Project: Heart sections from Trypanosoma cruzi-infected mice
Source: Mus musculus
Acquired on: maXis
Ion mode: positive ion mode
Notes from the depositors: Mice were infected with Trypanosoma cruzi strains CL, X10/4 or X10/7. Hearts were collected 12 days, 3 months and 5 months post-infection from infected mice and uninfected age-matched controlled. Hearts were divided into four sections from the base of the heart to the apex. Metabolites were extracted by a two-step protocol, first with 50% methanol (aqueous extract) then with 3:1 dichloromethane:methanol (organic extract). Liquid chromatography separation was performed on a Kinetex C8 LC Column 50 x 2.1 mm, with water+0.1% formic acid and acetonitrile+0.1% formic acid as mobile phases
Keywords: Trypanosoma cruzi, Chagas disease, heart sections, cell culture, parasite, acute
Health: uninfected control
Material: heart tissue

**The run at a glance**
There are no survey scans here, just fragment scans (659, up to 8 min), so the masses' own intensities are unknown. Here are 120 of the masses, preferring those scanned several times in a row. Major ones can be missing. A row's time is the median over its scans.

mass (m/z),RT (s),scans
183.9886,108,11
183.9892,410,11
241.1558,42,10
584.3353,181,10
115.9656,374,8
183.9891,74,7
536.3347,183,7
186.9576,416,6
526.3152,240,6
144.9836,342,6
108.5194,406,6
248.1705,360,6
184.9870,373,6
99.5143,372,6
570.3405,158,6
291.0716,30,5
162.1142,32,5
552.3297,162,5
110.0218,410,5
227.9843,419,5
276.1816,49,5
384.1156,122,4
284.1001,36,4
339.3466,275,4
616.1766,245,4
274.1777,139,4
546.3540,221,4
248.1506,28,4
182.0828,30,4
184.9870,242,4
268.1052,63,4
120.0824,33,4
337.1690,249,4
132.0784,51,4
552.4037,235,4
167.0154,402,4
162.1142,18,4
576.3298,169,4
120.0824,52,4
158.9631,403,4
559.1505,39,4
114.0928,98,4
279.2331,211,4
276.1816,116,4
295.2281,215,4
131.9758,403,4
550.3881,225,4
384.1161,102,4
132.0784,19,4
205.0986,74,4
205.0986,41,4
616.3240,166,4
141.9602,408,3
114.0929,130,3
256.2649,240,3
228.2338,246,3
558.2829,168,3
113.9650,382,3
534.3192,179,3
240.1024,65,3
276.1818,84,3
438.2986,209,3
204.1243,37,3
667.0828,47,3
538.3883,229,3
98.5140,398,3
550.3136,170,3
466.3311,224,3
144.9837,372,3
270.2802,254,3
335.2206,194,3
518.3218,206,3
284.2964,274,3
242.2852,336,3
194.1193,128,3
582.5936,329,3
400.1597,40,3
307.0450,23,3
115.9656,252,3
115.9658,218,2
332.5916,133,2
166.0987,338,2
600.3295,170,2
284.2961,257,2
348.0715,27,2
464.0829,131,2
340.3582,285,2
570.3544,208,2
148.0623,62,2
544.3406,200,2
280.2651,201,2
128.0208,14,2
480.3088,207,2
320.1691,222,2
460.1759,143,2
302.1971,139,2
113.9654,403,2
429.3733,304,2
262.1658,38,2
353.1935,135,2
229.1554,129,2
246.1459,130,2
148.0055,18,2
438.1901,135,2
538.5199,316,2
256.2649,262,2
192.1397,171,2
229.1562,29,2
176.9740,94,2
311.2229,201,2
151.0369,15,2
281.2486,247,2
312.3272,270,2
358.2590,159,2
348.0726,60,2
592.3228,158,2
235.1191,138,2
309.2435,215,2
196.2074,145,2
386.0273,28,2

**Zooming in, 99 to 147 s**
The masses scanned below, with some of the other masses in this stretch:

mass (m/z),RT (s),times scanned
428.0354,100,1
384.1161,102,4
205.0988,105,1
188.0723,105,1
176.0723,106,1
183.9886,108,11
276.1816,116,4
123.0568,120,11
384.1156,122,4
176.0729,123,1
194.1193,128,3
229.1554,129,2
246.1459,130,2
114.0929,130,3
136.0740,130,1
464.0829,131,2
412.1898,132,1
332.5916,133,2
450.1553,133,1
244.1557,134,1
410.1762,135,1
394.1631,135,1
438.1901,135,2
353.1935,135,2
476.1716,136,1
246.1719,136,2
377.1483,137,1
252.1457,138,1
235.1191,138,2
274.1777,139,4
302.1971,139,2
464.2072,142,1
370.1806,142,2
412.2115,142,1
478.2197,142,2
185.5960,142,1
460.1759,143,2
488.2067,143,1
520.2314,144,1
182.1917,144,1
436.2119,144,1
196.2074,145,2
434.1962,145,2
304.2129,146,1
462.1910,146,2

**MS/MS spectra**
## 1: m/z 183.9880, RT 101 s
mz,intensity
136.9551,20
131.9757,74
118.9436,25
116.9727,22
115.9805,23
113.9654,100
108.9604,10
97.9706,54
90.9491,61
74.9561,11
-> Likely inorganic or metal-containing ion. Estimated probability 0.80.

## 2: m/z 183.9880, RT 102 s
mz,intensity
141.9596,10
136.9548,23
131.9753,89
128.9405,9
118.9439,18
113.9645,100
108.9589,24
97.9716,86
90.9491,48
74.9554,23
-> Likely inorganic or metal-containing ion. Estimated probability 0.80.

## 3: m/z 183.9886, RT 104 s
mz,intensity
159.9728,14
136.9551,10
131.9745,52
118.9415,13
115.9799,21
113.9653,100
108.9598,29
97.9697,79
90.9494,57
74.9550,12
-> Likely inorganic or metal-containing ion. Estimated probability 0.80.

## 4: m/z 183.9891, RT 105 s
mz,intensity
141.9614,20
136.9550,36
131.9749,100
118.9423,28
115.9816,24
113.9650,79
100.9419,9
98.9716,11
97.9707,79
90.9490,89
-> Likely inorganic or metal-containing ion. Estimated probability 0.80.

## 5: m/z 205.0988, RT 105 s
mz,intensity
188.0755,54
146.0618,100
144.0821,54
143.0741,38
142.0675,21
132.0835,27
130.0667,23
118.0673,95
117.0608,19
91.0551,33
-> Neutral losses: C2H5NO2 to 130.0667. Peaks explained: 146.0618 C9H8NO+, 144.0821 C10H10N+, 132.0835 C9H10N+, 130.0667 C9H8N+, 118.0673 C8H8N+, 91.0551 C7H7+. [M+H]+ of C11H12N2O2; best candidate, uncertain: Tryptophan, NC(Cc1c[nH]c2ccccc12)C(=O)O. Estimated probability 0.69. Likely class: Indoles and derivatives.
Possible structures for C11H12N2O2 [M+H]+ (probability): 0.69 Tryptophan, NC(Cc1c[nH]c2ccccc12)C(=O)O; 0.31 none of these

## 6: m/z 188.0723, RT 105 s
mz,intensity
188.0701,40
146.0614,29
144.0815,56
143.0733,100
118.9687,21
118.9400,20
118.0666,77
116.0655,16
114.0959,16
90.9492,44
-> Appears at about the same time as scan 5, and the two masses fit one molecule, C11H12N2O2, as [M+H]+ there and [M+H-NH3]+ here. The ion is then C11H10NO2+.

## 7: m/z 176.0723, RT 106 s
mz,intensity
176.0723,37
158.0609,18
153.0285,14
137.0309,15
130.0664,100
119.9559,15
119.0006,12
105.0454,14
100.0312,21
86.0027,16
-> Assigned ions: 158.0609 C10H8NO+, 130.0664 C9H8N+. Likely formula C10H9NO2 ([M+H]+, ion C10H10NO2+). Estimated probability 0.90.
Possible structures for C10H9NO2 [M+H]+ (probability): 0.23 Indole-3-acetic acid, O=C(O)Cc1c[nH]c2ccccc12; 0.77 none of these

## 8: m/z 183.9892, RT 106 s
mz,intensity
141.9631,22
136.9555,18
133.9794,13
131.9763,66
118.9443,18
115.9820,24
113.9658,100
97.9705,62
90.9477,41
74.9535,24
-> Likely inorganic or metal-containing ion. Estimated probability 0.80.

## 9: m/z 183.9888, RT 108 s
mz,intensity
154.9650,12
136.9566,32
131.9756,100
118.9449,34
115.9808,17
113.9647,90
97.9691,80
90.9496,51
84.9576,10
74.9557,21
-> Likely inorganic or metal-containing ion. Estimated probability 0.80.

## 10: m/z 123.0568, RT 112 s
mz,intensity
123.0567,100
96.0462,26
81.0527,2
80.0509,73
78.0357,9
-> Neutral losses: HCN to 96.0462, HNCO to 80.0509, CH3NO to 78.0357. [M+H]+ of C6H6N2O, probably Nicotinamide, NC(=O)c1cccnc1. Estimated probability 0.90. Likely class: Pyridines and derivatives.
Possible structures for C6H6N2O [M+H]+ (probability): 0.90 Nicotinamide, NC(=O)c1cccnc1; 0.10 none of these

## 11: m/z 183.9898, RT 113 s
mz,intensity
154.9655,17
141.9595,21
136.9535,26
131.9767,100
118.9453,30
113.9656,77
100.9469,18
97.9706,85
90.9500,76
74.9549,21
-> Likely inorganic or metal-containing ion. Estimated probability 0.80.

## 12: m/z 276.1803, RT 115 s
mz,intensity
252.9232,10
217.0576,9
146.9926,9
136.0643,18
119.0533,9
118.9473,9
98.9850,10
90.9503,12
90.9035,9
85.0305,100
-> Tentative composition C13H26NO5+. A better scan would help confirm this. Estimated probability 0.73.

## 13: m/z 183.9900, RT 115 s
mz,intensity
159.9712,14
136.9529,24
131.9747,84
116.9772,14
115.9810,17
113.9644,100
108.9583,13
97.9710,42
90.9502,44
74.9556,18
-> Likely inorganic or metal-containing ion. Estimated probability 0.80.

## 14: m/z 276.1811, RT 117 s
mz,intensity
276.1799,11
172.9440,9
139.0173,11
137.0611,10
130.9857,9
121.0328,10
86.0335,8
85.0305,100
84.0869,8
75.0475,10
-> Tentative composition C13H26NO5+. A better scan would help confirm this. Estimated probability 0.73.

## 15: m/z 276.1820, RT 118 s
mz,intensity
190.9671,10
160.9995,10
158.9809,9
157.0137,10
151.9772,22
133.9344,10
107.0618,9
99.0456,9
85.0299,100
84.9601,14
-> Tentative composition C13H26NO5+. A better scan would help confirm this. Estimated probability 0.78.

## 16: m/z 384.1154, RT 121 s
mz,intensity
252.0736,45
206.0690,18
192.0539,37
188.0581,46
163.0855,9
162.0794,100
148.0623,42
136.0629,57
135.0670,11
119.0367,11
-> C14H17N5O8, [M+H]+: S-N6-succinyladenosine or an isomer (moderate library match). O=C(O)CC(Nc1ncnc2c1ncn2C1OC(CO)C(O)C1O)C(=O)O

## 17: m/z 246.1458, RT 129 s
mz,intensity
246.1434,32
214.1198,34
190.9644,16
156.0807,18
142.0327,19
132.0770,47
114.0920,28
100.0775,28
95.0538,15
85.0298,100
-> Neutral losses: CH4O to 214.1198. Small ions: 85.0298 C4H5O2+. Formula candidates: C10H20N3O4+, score 0.33.

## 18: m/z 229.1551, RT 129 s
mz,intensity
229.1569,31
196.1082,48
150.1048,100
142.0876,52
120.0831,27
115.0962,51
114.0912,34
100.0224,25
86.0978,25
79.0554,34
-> Tentative composition C11H21N2O3+. A better scan would help confirm this. Estimated probability 0.79.
Possible structures for C11H20N2O3 [M+H]+ (probability): 0.10 Leucylproline, CC(C)CC(N)C(=O)N1CCCC1C(=O)O; 0.03 H-Ile-Pro-OH, CCC(C)C(N)C(=O)N1CCCC1C(=O)O; 0.87 none of these

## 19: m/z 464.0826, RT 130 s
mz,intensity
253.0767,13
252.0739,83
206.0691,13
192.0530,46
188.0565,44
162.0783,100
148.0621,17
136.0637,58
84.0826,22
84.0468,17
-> Assigned product ions: 84.0826 C5H10N+, 84.0468 C4H6NO+. [M+H]+ of 2-[[9-[(2S,3S,4R,5R)-3,4-dihydroxy-5-(phosphonooxymethyl)oxolan-2-yl]purin-6-yl]amino]butanedioic acid (C14H18N5O11P); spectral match. O=C(O)CC(Nc1ncnc2c1ncn2C1OC(COP(=O)(O)O)C(O)C1O)C(=O)O. Compound class: Nucleosides, nucleotides, and analogues / Purine nucleotides.

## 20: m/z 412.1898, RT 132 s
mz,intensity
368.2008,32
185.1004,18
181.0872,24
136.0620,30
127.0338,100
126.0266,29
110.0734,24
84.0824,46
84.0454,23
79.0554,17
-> Neutral losses: CO2 to 368.2008. Small ions: 84.0824 C5H10N+. Possible markers: 84.0824 (lysine or pipecolate immonium).

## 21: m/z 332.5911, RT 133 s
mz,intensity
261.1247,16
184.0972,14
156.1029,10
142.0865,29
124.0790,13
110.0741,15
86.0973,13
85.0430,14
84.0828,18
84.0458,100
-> Small ions: 86.0973 C5H12N+, 84.0828 C5H10N+, 84.0458 C4H6NO+. Possible markers: 84.0828 (lysine or pipecolate immonium), 84.0458 (glutamate or glutamine fragment).

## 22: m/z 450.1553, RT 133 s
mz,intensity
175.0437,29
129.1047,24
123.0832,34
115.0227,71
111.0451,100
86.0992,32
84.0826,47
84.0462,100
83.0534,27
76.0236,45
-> Assigned ions: 115.0227 C5H7OS+, 111.0451 C6H7O2+, 84.0462 C4H6NO+. Likely formula C17H27N3O9S ([M+H]+, ion C17H28N3O9S+). Estimated probability 0.89. Likely class: Carboxylic acids and derivatives.

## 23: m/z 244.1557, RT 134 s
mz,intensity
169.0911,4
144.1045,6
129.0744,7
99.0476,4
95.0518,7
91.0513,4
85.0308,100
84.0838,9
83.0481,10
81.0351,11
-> Assigned ions: 85.0308 C4H5O2+, 83.0481 C5H7O+, 81.0351 C5H5O+. Composition C12H22NO4+; not identified further. Estimated probability 0.95.

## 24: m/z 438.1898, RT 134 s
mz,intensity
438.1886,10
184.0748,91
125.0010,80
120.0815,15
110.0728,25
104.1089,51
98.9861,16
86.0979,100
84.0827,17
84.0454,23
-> Assigned ions: 184.0748 C5H15NO4P+, 125.0010 C2H6O4P+, 86.0979 C5H12N+. A weak lead: LPC 10:3;O2, C18H32NO9P, [M+H]+. Estimated probability 0.57.

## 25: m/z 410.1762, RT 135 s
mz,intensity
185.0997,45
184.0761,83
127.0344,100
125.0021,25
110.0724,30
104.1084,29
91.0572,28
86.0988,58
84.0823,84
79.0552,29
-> Small ions: 104.1084 C5H14NO+, 86.0988 C5H12N+, 84.0823 C5H10N+. Possible markers: 104.1084 (choline), 84.0823 (lysine or pipecolate immonium). Formula candidates: C19H28N3O5S+, score 0.11.

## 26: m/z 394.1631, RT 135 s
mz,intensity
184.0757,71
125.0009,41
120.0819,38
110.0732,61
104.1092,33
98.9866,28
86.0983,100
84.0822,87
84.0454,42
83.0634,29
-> Small ions: 104.1092 C5H14NO+, 86.0983 C5H12N+, 84.0822 C5H10N+. Possible markers: 104.1092 (choline), 84.0822 (lysine or pipecolate immonium).

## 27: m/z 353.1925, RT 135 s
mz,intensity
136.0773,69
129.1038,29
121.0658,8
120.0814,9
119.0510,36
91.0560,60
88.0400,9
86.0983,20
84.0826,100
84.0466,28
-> Small ions: 88.0400 C3H6NO2+, 86.0983 C5H12N+, 84.0826 C5H10N+, 84.0466 C4H6NO+. Possible markers: 86.0983 (leucine or isoleucine immonium), 84.0826 (lysine or pipecolate immonium), 84.0466 (glutamate or glutamine fragment). Formula candidates: C14H29N2O8+, score 0.22.

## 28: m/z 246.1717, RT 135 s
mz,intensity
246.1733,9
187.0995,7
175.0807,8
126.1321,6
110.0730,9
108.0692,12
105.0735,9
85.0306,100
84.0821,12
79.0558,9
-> Peaks explained: 187.0995 C9H15O4+, 85.0306 C4H5O2+, 84.0821 C5H10N+, 79.0558 C6H7+. Composition C12H24NO4+; not identified further. Estimated probability 0.94.

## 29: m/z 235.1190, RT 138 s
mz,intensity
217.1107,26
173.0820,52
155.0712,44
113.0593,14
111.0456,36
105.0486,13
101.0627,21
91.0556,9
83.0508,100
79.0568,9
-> Neutral losses: H2O to 217.1107. Assigned ions: 173.0820 C8H13O4+, 83.0508 C5H7O+. [M+H]+ of C10H18O6; best candidate, uncertain: bis(2-hydroxyethyl) hexanedioate, O=C(CCCCC(=O)OCCO)OCCO. Estimated probability 0.65. Likely class: Fatty Acyls.
Possible structures for C10H18O6 [M+H]+ (probability): 0.65 bis(2-hydroxyethyl) hexanedioate, O=C(CCCCC(=O)OCCO)OCCO; 0.35 none of these

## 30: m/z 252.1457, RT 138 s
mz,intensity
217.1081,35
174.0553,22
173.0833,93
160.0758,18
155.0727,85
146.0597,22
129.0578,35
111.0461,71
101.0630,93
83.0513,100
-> Comes out with scan 29, and together they fit one molecule, C10H18O6, as [M+H]+ there and [M+NH4]+ here. So this ion is probably C10H22NO6+.

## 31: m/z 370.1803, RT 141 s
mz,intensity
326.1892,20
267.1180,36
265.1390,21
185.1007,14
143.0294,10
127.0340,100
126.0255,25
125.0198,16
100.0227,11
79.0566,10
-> Small ions: 79.0566 C6H7+. Formula candidates: C17H28N3O4S+, score 0.14.

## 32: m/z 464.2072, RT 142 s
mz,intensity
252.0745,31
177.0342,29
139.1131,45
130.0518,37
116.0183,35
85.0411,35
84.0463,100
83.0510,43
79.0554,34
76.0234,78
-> Assigned product ions: 139.1131 C9H15O+, 84.0463 C4H6NO+, 83.0510 C5H7O+, 76.0234 C2H6NS+. Likely formula C19H33N3O8S ([M+H]+, ion C19H34N3O8S+). Estimated probability 0.96. Likely class: Carboxylic acids and derivatives.

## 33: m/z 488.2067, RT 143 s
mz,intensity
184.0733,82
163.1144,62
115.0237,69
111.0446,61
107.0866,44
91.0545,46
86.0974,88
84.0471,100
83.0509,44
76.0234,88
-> Small ions: 86.0974 C5H12N+, 84.0471 C4H6NO+. Possible markers: 84.0471 (glutamate or glutamine fragment).

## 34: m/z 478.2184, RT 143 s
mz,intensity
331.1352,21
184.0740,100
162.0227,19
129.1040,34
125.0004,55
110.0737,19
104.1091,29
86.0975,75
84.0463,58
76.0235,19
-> Small ions: 104.1091 C5H14NO+, 86.0975 C5H12N+, 84.0463 C4H6NO+. Possible markers: 104.1091 (choline), 84.0463 (glutamate or glutamine fragment).

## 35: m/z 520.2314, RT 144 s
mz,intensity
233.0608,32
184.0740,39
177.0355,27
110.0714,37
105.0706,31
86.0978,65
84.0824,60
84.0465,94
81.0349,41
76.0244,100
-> Small ions: 86.0978 C5H12N+, 84.0824 C5H10N+, 84.0465 C4H6NO+. Possible markers: 84.0824 (lysine or pipecolate immonium), 84.0465 (glutamate or glutamine fragment).

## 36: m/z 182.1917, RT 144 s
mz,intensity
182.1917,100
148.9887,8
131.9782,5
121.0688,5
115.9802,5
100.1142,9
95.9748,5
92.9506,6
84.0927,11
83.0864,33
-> Tentative composition C12H24N+.

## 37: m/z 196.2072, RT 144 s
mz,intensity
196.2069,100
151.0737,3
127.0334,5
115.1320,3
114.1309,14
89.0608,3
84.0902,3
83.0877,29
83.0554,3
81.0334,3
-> Composition C13H26N+; not identified further. A better scan would help confirm this.

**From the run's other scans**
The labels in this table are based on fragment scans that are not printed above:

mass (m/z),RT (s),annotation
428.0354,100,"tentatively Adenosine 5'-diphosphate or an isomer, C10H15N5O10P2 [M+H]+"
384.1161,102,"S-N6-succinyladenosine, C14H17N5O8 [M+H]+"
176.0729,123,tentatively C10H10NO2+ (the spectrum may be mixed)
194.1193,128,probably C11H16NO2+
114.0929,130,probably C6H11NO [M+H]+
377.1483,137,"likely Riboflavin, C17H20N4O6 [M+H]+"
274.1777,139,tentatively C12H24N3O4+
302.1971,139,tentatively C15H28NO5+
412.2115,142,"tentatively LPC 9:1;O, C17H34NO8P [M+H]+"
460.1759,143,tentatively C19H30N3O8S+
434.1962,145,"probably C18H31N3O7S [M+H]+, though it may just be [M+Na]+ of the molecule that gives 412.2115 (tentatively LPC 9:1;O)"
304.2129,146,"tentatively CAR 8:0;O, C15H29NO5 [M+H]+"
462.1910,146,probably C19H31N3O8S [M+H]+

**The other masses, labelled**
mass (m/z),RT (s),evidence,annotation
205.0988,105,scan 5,"tentatively Tryptophan, C11H12N2O2 [M+H]+"
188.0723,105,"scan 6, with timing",probably [M+H-NH3]+ of the molecule that gives 205.0988 (tentatively Tryptophan)
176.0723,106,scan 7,probably C10H9NO2 [M+H]+
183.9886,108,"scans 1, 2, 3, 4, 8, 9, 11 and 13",probably an inorganic or metal-containing ion
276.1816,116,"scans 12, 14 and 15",tentatively C13H26NO5+
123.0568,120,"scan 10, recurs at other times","likely Nicotinamide, C6H6N2O [M+H]+ (perhaps background, or a peak's tail)"
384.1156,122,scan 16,"tentatively S-N6-succinyladenosine or an isomer, C14H17N5O8 [M+H]+"
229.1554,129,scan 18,tentatively C11H21N2O3+
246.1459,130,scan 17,unknown
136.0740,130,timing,probably [M+Na]+ of the molecule that gives 114.0929 (C6H11NO)
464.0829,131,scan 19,"putatively 2-[[9-[(2S,3S,4R,5R)-3,4-dihydroxy-5-(phosphonooxymethyl)oxolan-2-yl]purin-6-yl]amino]butanedioic acid, C14H18N5O11P [M+H]+"
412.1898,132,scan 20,unknown
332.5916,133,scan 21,unknown
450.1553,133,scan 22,probably C17H27N3O9S [M+H]+
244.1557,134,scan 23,C12H22NO4+
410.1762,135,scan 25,unknown
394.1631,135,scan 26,unknown
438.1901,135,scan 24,"tentatively LPC 10:3;O2, C18H32NO9P [M+H]+"
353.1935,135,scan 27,unknown
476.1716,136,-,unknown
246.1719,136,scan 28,C12H24NO4+
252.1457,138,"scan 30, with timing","probably [M+NH4]+ of the molecule that gives 235.1191 (tentatively bis(2-hydroxyethyl) hexanedioate), usually a lab contaminant"
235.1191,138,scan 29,"tentatively bis(2-hydroxyethyl) hexanedioate, C10H18O6 [M+H]+, usually a lab contaminant"
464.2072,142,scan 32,probably C19H33N3O8S [M+H]+
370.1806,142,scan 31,unknown
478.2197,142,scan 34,unknown
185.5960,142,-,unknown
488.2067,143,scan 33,unknown
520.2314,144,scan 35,unknown
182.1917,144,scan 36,tentatively C12H24N+
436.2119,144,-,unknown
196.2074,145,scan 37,probably C13H26N+

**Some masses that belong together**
- At 105 s, 2 masses probably come from one molecule, tentatively Tryptophan (C11H12N2O2): 205.0988 [M+H]+ and 188.0723 [M+H-NH3]+.
- At 130 s, 2 masses probably come from one molecule, C6H11NO: 114.0929 [M+H]+ and 136.0740 [M+Na]+.
- At 138 s, 2 masses probably come from one molecule, tentatively bis(2-hydroxyethyl) hexanedioate (C10H18O6), usually a lab contaminant: 235.1191 [M+H]+ and 252.1457 [M+NH4]+.